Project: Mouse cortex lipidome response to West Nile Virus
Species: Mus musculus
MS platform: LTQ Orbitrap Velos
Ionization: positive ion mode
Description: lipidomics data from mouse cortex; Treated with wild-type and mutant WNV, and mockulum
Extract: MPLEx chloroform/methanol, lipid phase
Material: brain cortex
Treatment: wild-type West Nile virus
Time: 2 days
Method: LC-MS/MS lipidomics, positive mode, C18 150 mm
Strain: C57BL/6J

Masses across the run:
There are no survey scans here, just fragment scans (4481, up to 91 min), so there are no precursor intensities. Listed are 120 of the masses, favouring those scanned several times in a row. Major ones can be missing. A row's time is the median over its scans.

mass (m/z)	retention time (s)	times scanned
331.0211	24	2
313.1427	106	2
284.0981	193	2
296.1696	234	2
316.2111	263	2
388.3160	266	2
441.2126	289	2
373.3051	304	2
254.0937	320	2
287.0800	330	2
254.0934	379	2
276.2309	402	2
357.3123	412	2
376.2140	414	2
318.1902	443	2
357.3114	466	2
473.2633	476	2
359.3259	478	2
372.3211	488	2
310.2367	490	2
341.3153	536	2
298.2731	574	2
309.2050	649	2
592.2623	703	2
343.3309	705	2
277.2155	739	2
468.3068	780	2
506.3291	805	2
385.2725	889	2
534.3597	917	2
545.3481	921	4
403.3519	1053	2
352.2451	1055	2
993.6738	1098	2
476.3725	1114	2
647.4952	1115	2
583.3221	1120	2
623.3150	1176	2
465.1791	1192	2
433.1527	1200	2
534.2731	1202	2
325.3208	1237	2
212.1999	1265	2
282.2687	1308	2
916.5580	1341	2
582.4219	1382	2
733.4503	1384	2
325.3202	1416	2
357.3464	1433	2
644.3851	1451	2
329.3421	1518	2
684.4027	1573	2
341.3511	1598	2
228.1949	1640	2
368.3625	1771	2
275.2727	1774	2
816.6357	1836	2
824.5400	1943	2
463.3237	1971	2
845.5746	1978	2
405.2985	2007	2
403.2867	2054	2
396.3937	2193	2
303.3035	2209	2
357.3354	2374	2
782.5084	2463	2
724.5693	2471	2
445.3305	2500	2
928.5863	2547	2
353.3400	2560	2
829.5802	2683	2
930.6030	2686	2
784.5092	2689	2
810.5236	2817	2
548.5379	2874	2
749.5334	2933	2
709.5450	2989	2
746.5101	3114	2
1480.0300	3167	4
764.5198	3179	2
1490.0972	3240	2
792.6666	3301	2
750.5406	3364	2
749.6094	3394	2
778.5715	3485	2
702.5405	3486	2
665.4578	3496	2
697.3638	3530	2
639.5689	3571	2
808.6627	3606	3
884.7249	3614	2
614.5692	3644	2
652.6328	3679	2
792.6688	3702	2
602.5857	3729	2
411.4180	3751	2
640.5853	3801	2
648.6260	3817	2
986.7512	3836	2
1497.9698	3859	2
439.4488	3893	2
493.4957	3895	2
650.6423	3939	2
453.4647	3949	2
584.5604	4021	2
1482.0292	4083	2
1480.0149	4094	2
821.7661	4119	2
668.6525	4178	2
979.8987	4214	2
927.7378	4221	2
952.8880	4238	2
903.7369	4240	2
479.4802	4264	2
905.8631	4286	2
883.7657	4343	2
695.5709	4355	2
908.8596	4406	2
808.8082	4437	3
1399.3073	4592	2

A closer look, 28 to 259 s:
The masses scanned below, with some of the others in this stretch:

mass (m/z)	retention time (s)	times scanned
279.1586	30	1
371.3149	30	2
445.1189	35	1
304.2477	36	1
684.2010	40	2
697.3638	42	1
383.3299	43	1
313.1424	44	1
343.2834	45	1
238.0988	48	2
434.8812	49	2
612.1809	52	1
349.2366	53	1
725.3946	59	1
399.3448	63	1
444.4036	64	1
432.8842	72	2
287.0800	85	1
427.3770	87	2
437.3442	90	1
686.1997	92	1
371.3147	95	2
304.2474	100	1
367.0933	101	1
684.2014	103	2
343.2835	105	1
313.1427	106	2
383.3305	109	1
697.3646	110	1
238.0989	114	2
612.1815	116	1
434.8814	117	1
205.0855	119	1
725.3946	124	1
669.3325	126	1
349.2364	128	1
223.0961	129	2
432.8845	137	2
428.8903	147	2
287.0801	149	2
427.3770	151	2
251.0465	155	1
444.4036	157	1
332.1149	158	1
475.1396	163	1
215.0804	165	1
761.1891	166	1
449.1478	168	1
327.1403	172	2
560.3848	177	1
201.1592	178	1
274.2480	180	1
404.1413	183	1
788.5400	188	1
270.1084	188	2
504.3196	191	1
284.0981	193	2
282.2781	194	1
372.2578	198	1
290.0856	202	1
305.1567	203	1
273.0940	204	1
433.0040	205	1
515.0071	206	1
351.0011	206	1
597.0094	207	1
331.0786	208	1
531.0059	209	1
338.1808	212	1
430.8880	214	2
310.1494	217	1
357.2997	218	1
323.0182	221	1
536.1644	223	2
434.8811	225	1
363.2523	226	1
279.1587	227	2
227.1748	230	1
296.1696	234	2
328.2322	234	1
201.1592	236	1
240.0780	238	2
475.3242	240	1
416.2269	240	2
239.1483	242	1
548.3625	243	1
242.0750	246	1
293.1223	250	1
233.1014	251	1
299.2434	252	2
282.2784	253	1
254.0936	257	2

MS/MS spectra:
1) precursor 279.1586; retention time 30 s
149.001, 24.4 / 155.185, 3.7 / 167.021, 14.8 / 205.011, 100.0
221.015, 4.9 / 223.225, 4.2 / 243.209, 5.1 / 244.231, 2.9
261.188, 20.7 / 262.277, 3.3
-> Best ion formula, uncertain: C16H23O4+. A better scan would help confirm this. Much of the strong signal is not assigned to this ion.

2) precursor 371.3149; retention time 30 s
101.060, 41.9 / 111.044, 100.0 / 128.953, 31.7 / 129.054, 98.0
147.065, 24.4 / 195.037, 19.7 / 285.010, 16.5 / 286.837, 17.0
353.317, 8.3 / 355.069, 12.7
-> Likely Di(2-ethylhexyl) adipate, CCCCC(CC)COC(=O)CCCCC(=O)OCC(CC)CCCC (C22H42O4, [M+H]+). Likely class: Fatty Acyls. A better scan would help confirm this.
Peaks:
- 147.065 C6H11O4+
- 129.054 C6H9O3+
- 111.044 C6H7O2+
- 101.060 C5H9O2+
Ranked candidates for C22H42O4 [M+H]+:
- 71% Di(2-ethylhexyl) adipate, CCCCC(CC)COC(=O)CCCCC(=O)OCC(CC)CCCC
- 4% Dioctyl adipate, CCCCCCCCOC(=O)CCCCC(=O)OCCCCCCCC
- 25% other

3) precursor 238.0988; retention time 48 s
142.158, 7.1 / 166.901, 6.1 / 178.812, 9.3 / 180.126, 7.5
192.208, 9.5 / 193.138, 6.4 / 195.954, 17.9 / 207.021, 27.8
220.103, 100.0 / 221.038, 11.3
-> Composition C13H17ClNO+; not identified further. A better scan would help confirm this. Much of the strong signal is not assigned to this ion.

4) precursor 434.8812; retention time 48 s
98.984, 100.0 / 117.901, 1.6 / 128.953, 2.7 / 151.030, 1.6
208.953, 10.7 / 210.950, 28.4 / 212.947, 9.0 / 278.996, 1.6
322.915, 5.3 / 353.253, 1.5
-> Likely inorganic or metal-containing ion.

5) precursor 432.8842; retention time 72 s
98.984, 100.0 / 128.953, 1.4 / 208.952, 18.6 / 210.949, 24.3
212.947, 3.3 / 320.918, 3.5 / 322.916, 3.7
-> Likely inorganic or metal-containing ion.

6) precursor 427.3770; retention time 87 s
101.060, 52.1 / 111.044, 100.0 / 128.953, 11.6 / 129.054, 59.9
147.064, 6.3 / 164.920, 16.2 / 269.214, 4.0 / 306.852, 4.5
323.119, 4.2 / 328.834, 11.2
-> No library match. Tentative formulas, best first: C26H51O4+ 0.77. Top candidate: [M+H]+ of C26H50O4. Under C26H51O4+: assigned product ions: 147.064 C6H11O4+, 129.054 C6H9O3+, 111.044 C6H7O2+, 101.060 C5H9O2+.

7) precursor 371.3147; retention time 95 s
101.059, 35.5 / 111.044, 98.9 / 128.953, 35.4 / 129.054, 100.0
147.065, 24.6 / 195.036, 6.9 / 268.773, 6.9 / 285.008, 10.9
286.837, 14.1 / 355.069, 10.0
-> [M+H]+ of C22H42O4; best candidate, uncertain: Di(2-ethylhexyl) adipate, CCCCC(CC)COC(=O)CCCCC(=O)OCC(CC)CCCC. Likely class: Fatty Acyls. A better scan would help confirm this.
Peaks:
- 147.065 C6H11O4+
- 129.054 C6H9O3+
- 111.044 C6H7O2+
- 101.059 C5H9O2+
Ranked candidates for C22H42O4 [M+H]+:
- 52% Di(2-ethylhexyl) adipate, CCCCC(CC)COC(=O)CCCCC(=O)OCC(CC)CCCC
- 9% Dioctyl adipate, CCCCCCCCOC(=O)CCCCC(=O)OCCCCCCCC
- 39% other

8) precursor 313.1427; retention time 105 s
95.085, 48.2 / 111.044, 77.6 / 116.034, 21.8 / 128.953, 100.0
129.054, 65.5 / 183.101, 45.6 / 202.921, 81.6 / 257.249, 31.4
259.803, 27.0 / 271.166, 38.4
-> Best ion formula, uncertain: C19H21O4+. A better scan would help confirm this.

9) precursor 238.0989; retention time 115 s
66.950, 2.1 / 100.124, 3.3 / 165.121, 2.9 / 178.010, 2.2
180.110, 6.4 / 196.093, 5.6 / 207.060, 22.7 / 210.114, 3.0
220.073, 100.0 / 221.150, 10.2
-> Composition C13H17ClNO+; not identified further. A better scan would help confirm this. Much of the strong signal is not assigned to this ion.

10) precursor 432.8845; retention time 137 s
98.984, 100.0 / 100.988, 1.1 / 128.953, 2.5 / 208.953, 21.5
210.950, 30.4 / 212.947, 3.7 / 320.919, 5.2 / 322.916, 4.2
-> Likely inorganic or metal-containing ion.

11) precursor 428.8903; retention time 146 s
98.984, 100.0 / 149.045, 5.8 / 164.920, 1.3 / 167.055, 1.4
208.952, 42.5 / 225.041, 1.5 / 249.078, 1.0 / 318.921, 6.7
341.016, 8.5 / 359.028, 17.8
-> Likely Tris(1,3-dichloro-2-propyl) phosphate, O=P(OC(CCl)CCl)(OC(CCl)CCl)OC(CCl)CCl or a close isomer (C9H15Cl6O4P, [M+H]+). Likely class: Organic phosphoric acids and derivatives.
Peaks:
- 208.952 C3H8Cl2O4P+
Ranked candidates for C9H15Cl6O4P [M+H]+:
- 40% Tris(1,3-dichloro-2-propyl) phosphate, O=P(OC(CCl)CCl)(OC(CCl)CCl)OC(CCl)CCl
- 60% other

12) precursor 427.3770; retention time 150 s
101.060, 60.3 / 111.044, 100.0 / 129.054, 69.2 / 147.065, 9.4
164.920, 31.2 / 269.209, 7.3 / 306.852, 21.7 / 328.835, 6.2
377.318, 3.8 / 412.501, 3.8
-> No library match. Tentative formulas, best first: C26H51O4+ 0.46. Small ions: 129.054 C6H9O3+, 111.044 C6H7O2+, 101.060 C5H9O2+.

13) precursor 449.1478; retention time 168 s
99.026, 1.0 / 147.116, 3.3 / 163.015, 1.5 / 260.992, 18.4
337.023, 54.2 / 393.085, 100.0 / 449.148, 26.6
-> Best ion formula, uncertain: C19H31O8P2+. A better scan would help confirm this.
Peaks:
- 449.148 precursor
- 393.085 C15H23O8P2+ loss of C4H8
- 337.023 C11H15O8P2+
- 260.992 C5H11O8P2+
Ranked candidates for C19H30O8P2 [M+H]+:
- 32% CC(C)(C)c1ccc(OP2(=O)OCC3(COP(=O)(O)OC3)CO2)c(C(C)(C)C)c1
- 68% other

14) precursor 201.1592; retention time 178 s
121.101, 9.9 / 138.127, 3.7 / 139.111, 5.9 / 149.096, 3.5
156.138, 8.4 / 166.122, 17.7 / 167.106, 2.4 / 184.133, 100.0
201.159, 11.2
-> [M+H]+ of C10H20N2O2; a weak lead is decanediamide, NC(=O)CCCCCCCCC(N)=O or something close to it. Likely class: Fatty Acyls.
Peaks:
- 201.159 precursor
- 184.133 C10H18NO2+ loss of NH3
- 166.122 C10H16NO+ loss of H2O + NH3
- 156.138 C9H18NO+ loss of CH3NO
- 139.111 C9H15O+ loss of CH6N2O
- 121.101 C9H13+
Ranked candidates for C10H20N2O2 [M+H]+:
- 38% decanediamide, NC(=O)CCCCCCCCC(N)=O
- 3% 2-methylnonanediamide, CC(CCCCCCC(N)=O)C(N)=O
- 59% other

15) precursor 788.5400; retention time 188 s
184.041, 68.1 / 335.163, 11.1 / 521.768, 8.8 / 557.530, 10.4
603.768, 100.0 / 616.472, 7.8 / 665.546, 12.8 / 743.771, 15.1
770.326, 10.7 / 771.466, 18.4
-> Best ion formula, uncertain: C42H79NO10P+. Much of the strong signal is not assigned to this ion.

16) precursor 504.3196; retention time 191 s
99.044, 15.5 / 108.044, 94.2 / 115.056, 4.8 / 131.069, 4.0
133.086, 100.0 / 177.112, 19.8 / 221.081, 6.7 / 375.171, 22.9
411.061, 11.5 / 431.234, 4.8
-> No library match. Formula: undetermined. Small ions: 133.086 C6H13O3+, 108.044 C6H6NO+, 99.044 C5H7O2+.

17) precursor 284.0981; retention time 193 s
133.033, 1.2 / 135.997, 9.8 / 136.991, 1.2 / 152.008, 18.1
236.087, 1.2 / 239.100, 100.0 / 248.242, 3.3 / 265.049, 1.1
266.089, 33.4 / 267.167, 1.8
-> Ion C10H14N5O5+, likely [M+H]+ of C10H13N5O5; structure open. A better scan would help confirm this.
Peaks:
- 266.089 C10H12N5O4+ loss of H2O
- 239.100 C9H13N5O3+•

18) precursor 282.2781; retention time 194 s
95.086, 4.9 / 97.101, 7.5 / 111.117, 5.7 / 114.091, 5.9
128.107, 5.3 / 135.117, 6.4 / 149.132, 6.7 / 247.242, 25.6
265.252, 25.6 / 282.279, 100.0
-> A weak lead: FA 18:1 amide, C18H35NO, [M+H]+.
Peaks:
- 282.279 precursor
- 265.252 C18H33O+ loss of NH3
- 247.242 C18H31+ loss of H2O + NH3
- 149.132 C11H17+
- 135.117 C10H15+
- 128.107 C7H14NO+
- 114.091 C6H12NO+
- 111.117 C8H15+
- 97.101 C7H13+
- 95.086 C7H11+

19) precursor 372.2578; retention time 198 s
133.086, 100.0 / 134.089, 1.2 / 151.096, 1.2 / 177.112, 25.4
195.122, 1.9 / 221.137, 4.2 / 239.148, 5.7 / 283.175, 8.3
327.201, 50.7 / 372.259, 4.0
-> Best ion formula, uncertain: C16H38NO8+.
Peaks:
- 372.259 precursor
- 327.201 C14H31O8+ loss of C2H7N
- 283.175 C12H27O7+ loss of C4H11NO
- 239.148 C10H23O6+
- 177.112 C8H17O4+
- 133.086 C6H13O3+
Ranked candidates for C16H34O8 [M+NH4]+:
- 24% CCOCCOCCOCCOCCOCCOCCOCCO
- 5% CCC(O)COCCOCCOCCOCCOCCOCCO
- 71% other

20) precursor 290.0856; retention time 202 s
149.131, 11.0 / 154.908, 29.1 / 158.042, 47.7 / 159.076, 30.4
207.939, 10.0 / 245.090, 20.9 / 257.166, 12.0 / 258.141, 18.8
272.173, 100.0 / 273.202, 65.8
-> Likely inorganic or metal-containing ion. A better scan would help confirm this.

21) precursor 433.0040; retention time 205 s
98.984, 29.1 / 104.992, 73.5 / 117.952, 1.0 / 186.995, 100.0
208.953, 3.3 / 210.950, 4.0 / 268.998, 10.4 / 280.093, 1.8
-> Likely salt cluster ion: C10H15O10Na6+.

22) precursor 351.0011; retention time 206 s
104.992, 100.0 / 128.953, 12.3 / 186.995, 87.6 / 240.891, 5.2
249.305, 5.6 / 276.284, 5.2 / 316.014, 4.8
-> Likely salt cluster ion: C8H12O8Na5+.

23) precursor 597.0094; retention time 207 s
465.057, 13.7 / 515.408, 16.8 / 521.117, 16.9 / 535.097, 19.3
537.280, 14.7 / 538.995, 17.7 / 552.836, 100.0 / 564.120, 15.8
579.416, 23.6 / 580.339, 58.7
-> Likely salt cluster ion: C14H21O14Na8+. A better scan would help confirm this.

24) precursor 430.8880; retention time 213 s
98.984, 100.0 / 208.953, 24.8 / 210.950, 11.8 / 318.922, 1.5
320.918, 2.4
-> Likely inorganic or metal-containing ion.

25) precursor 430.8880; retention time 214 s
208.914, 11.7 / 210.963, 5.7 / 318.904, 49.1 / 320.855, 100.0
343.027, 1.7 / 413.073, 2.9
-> Likely inorganic or metal-containing ion. A better scan would help confirm this.

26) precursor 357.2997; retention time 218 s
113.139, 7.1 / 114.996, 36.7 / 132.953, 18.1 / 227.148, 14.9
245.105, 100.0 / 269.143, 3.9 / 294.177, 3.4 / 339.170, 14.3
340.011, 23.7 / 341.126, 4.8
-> Best ion formula, uncertain: C21H41O4+. A better scan would help confirm this. Much of the strong signal is not assigned to this ion.

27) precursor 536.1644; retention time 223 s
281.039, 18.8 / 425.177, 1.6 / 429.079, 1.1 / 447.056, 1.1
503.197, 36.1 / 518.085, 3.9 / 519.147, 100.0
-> Likely siloxane background ion. A better scan would help confirm this.

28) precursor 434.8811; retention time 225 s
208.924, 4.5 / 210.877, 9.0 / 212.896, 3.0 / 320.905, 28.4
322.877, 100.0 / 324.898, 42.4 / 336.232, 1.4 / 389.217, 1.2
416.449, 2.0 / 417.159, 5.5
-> Likely inorganic or metal-containing ion.

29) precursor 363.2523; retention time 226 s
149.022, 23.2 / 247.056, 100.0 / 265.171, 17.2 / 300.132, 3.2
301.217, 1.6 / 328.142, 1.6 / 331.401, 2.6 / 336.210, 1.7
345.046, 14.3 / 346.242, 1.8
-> Composition C22H35O4+; not identified further. A better scan would help confirm this. Much of the strong signal is not assigned to this ion.

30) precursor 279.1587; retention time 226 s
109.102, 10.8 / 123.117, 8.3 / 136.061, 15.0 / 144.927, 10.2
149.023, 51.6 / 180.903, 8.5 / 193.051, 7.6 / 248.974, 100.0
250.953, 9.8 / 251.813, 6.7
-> Best ion formula, uncertain: C16H23O4+.

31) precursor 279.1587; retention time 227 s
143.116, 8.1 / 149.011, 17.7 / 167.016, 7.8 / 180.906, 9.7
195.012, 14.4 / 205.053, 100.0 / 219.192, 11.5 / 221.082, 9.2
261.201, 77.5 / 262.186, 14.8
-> Best ion formula, uncertain: C16H23O4+. A better scan would help confirm this. Much of the strong signal is not assigned to this ion.

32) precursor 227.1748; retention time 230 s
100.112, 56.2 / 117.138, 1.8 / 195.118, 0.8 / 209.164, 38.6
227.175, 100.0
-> [M+H]+ of C12H22N2O2; best candidate, uncertain: 1,8-diazacyclotetradecane-2,7-dione, O=C1CCCCC(=O)NCCCCCCN1.
Peaks:
- 227.175 precursor
- 209.164 C12H21N2O+ loss of H2O
- 100.112 C6H14N+
Ranked candidates for C12H22N2O2 [M+H]+:
- 64% 1,8-diazacyclotetradecane-2,7-dione, O=C1CCCCC(=O)NCCCCCCN1
- 36% other

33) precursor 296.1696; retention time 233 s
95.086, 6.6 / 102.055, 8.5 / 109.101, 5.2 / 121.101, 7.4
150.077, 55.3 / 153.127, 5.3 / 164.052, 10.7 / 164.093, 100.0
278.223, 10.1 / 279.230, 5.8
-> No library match. Formula: undetermined. Small ions: 153.127 C10H17O+, 150.077 C6H8N5+, 121.101 C9H13+, 109.101 C8H13+, 102.055 C4H8NO2+, 95.086 C7H11+.

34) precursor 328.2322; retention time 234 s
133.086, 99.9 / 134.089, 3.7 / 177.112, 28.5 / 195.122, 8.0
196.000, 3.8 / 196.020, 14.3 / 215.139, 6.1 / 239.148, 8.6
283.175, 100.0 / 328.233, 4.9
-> Ion C14H34NO7+, likely [M+NH4]+ of C14H30O7; structure open. Likely class: Organooxygen compounds.
Peaks:
- 328.233 precursor
- 283.175 C12H27O7+ loss of C2H7N
- 239.148 C10H23O6+ loss of C4H11NO
- 195.122 C8H19O5+
- 177.112 C8H17O4+
- 133.086 C6H13O3+
Ranked candidates for C14H30O7 [M+NH4]+:
- 32% CCOCCOCCOCCOCCOCCOCCO
- 68% other

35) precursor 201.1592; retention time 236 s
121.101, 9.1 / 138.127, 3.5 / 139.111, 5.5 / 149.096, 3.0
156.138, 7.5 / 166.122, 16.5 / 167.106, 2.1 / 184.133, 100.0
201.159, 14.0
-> [M+H]+ of C10H20N2O2; a weak lead is decanediamide, NC(=O)CCCCCCCCC(N)=O or something close to it. Likely class: Fatty Acyls.
Peaks:
- 201.159 precursor
- 184.133 C10H18NO2+ loss of NH3
- 166.122 C10H16NO+ loss of H2O + NH3
- 156.138 C9H18NO+ loss of CH3NO
- 139.111 C9H15O+ loss of CH6N2O
- 121.101 C9H13+
Ranked candidates for C10H20N2O2 [M+H]+:
- 37% decanediamide, NC(=O)CCCCCCCCC(N)=O
- 3% 2-methylnonanediamide, CC(CCCCCCC(N)=O)C(N)=O
- 60% other

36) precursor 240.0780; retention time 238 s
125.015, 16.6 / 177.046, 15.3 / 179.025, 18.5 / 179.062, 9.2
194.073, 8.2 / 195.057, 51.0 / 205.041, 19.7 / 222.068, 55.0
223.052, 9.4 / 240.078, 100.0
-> Likely Hydroxynorketamine, NC1(c2ccccc2Cl)CCCC(O)C1=O (C12H14ClNO2, [M+H]+). Likely class: Benzene and substituted derivatives.
Peaks:
- 240.078 precursor
- 223.052 C12H12ClO2+ loss of NH3
- 222.068 C12H13ClNO+ loss of H2O
- 205.041 C12H10ClO+ loss of H2O + NH3
- 195.057 C11H12ClO+ loss of CH3NO
- 194.073 C11H13ClN+ loss of CH2O2
- 179.062 C11H12Cl+ loss of CH3NO2
- 179.025 C10H8ClO+ loss of C2H7NO
- 177.046 C11H10Cl+ loss of CH5NO2
- 125.015 C7H6Cl+ chlorobenzyl
Ranked candidates for C12H14ClNO2 [M+H]+:
- 72% Hydroxynorketamine, NC1(c2ccccc2Cl)CCCC(O)C1=O
- 5% 2-amino-2-(2-chlorophenyl)-5-hydroxycyclohexan-1-one, NC1(c2ccccc2Cl)CCC(O)CC1=O
- 23% other

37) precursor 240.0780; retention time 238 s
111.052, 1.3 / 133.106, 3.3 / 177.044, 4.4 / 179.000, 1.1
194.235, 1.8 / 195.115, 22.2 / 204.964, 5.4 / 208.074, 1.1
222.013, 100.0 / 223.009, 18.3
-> Composition C12H15ClNO2+; not identified further. A better scan would help confirm this. Much of the strong signal is not assigned to this ion.

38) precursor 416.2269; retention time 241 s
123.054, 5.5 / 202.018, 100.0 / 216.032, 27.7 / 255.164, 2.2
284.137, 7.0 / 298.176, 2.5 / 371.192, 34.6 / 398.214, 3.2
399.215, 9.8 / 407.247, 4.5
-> Composition C20H34NO8+; not identified further. A better scan would help confirm this. Much of the strong signal is not assigned to this ion.

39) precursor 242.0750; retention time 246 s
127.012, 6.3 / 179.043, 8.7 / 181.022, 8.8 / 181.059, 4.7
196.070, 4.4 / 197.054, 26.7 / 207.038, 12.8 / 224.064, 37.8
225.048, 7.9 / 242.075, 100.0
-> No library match. Tentative formulas, best first: C7H13N3NaO5+ 0.09. Precursor loses NH3 to 225.048, H2O to 224.064, H2O + NH3 to 207.038, CH3NO to 197.054.

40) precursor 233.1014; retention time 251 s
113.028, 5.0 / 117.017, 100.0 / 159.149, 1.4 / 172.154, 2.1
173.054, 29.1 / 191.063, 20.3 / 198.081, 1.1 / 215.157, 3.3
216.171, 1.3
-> Composition C10H17O6+; not identified further. A better scan would help confirm this.

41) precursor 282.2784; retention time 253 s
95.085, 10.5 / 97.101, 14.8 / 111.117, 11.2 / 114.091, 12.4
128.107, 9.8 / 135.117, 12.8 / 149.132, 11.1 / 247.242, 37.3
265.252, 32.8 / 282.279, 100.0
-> A weak lead: FA 18:1 amide, C18H35NO, [M+H]+.
Peaks:
- 282.279 precursor
- 265.252 C18H33O+ loss of NH3
- 247.242 C18H31+ loss of H2O + NH3
- 149.132 C11H17+
- 135.117 C10H15+
- 128.107 C7H14NO+
- 114.091 C6H12NO+
- 111.117 C8H15+
- 97.101 C7H13+
- 95.085 C7H11+

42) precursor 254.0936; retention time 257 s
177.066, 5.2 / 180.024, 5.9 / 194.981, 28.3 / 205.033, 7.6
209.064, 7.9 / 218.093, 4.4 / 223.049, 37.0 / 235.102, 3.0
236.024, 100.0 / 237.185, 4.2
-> Composition C13H17ClNO2+; not identified further. A better scan would help confirm this. Much of the strong signal is not assigned to this ion.

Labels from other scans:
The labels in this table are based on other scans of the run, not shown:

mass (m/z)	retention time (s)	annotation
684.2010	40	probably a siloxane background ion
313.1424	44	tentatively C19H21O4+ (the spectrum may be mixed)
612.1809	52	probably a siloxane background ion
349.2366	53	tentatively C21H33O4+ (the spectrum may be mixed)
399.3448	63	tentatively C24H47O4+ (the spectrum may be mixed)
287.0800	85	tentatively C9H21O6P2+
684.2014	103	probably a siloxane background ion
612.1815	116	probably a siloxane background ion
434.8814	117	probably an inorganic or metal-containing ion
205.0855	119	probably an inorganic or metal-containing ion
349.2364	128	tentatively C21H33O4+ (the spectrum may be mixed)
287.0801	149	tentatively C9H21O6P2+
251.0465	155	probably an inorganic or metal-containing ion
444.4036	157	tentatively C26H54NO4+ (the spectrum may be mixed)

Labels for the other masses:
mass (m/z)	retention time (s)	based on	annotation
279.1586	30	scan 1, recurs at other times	tentatively C16H23O4+ (the spectrum may be mixed) (perhaps background, or a peak's tail)
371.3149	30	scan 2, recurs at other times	likely Di(2-ethylhexyl) adipate, C22H42O4 [M+H]+, usually a lab contaminant (perhaps background, or a peak's tail)
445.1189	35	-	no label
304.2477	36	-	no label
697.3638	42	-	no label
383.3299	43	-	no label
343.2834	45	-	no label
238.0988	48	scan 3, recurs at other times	probably C13H17ClNO+ (the spectrum may be mixed) (perhaps background, or a peak's tail)
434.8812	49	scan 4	probably an inorganic or metal-containing ion
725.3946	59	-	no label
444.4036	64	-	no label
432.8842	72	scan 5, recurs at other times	probably an inorganic or metal-containing ion (perhaps background, or a peak's tail)
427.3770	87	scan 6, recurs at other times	no label (perhaps background, or a peak's tail)
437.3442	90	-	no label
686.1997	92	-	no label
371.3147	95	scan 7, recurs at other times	tentatively Di(2-ethylhexyl) adipate, C22H42O4 [M+H]+, usually a lab contaminant (perhaps background, or a peak's tail)
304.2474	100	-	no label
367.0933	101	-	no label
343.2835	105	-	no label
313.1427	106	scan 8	tentatively C19H21O4+
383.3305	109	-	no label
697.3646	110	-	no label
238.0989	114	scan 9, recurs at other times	probably C13H17ClNO+ (the spectrum may be mixed) (perhaps background, or a peak's tail)
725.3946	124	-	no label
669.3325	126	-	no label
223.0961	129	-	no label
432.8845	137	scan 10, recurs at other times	probably an inorganic or metal-containing ion (perhaps background, or a peak's tail)
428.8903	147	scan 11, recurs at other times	likely Tris(1,3-dichloro-2-propyl) phosphate or an isomer, C9H15Cl6O4P [M+H]+, usually a lab contaminant (perhaps background, or a peak's tail)
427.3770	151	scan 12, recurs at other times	no label (perhaps background, or a peak's tail)
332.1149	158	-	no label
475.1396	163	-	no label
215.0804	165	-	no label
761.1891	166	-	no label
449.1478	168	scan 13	tentatively C19H31O8P2+
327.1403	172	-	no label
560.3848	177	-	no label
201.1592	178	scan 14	tentatively decanediamide or an isomer, C10H20N2O2 [M+H]+
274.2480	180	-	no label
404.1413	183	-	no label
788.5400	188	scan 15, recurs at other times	tentatively C42H79NO10P+ (the spectrum may be mixed) (perhaps background, or a peak's tail)
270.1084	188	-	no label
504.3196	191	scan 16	no label
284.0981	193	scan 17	probably C10H13N5O5 [M+H]+
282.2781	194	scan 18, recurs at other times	tentatively FA 18:1 amide, C18H35NO [M+H]+, usually a lab contaminant (perhaps background, or a peak's tail)
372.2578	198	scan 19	tentatively C16H38NO8+
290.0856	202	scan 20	probably an inorganic or metal-containing ion
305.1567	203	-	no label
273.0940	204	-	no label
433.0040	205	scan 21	probably a salt cluster ion
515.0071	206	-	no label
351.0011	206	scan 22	probably a salt cluster ion
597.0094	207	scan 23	probably a salt cluster ion
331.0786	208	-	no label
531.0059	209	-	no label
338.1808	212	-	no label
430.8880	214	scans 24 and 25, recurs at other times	probably an inorganic or metal-containing ion (perhaps background, or a peak's tail)
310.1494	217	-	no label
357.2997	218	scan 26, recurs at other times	tentatively C21H41O4+ (the spectrum may be mixed) (perhaps background, or a peak's tail)
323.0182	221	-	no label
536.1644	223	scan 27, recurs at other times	probably a siloxane background ion (perhaps background, or a peak's tail)
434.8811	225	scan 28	probably an inorganic or metal-containing ion
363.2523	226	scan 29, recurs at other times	probably C22H35O4+ (the spectrum may be mixed) (perhaps background, or a peak's tail)
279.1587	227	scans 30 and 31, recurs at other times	tentatively C16H23O4+ (perhaps background, or a peak's tail)
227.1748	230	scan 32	tentatively 1,8-diazacyclotetradecane-2,7-dione, C12H22N2O2 [M+H]+, usually a lab contaminant
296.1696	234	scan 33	no label
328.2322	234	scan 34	probably C14H30O7 [M+NH4]+
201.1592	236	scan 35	tentatively decanediamide or an isomer, C10H20N2O2 [M+H]+
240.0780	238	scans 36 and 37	likely Hydroxynorketamine, C12H14ClNO2 [M+H]+
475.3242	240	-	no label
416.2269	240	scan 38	probably C20H34NO8+ (the spectrum may be mixed)
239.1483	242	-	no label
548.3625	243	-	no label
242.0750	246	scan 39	no label
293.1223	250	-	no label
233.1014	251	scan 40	probably C10H17O6+
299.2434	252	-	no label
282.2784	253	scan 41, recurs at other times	tentatively FA 18:1 amide, C18H35NO [M+H]+, usually a lab contaminant (perhaps background, or a peak's tail)
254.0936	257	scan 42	probably C13H17ClNO2+ (the spectrum may be mixed)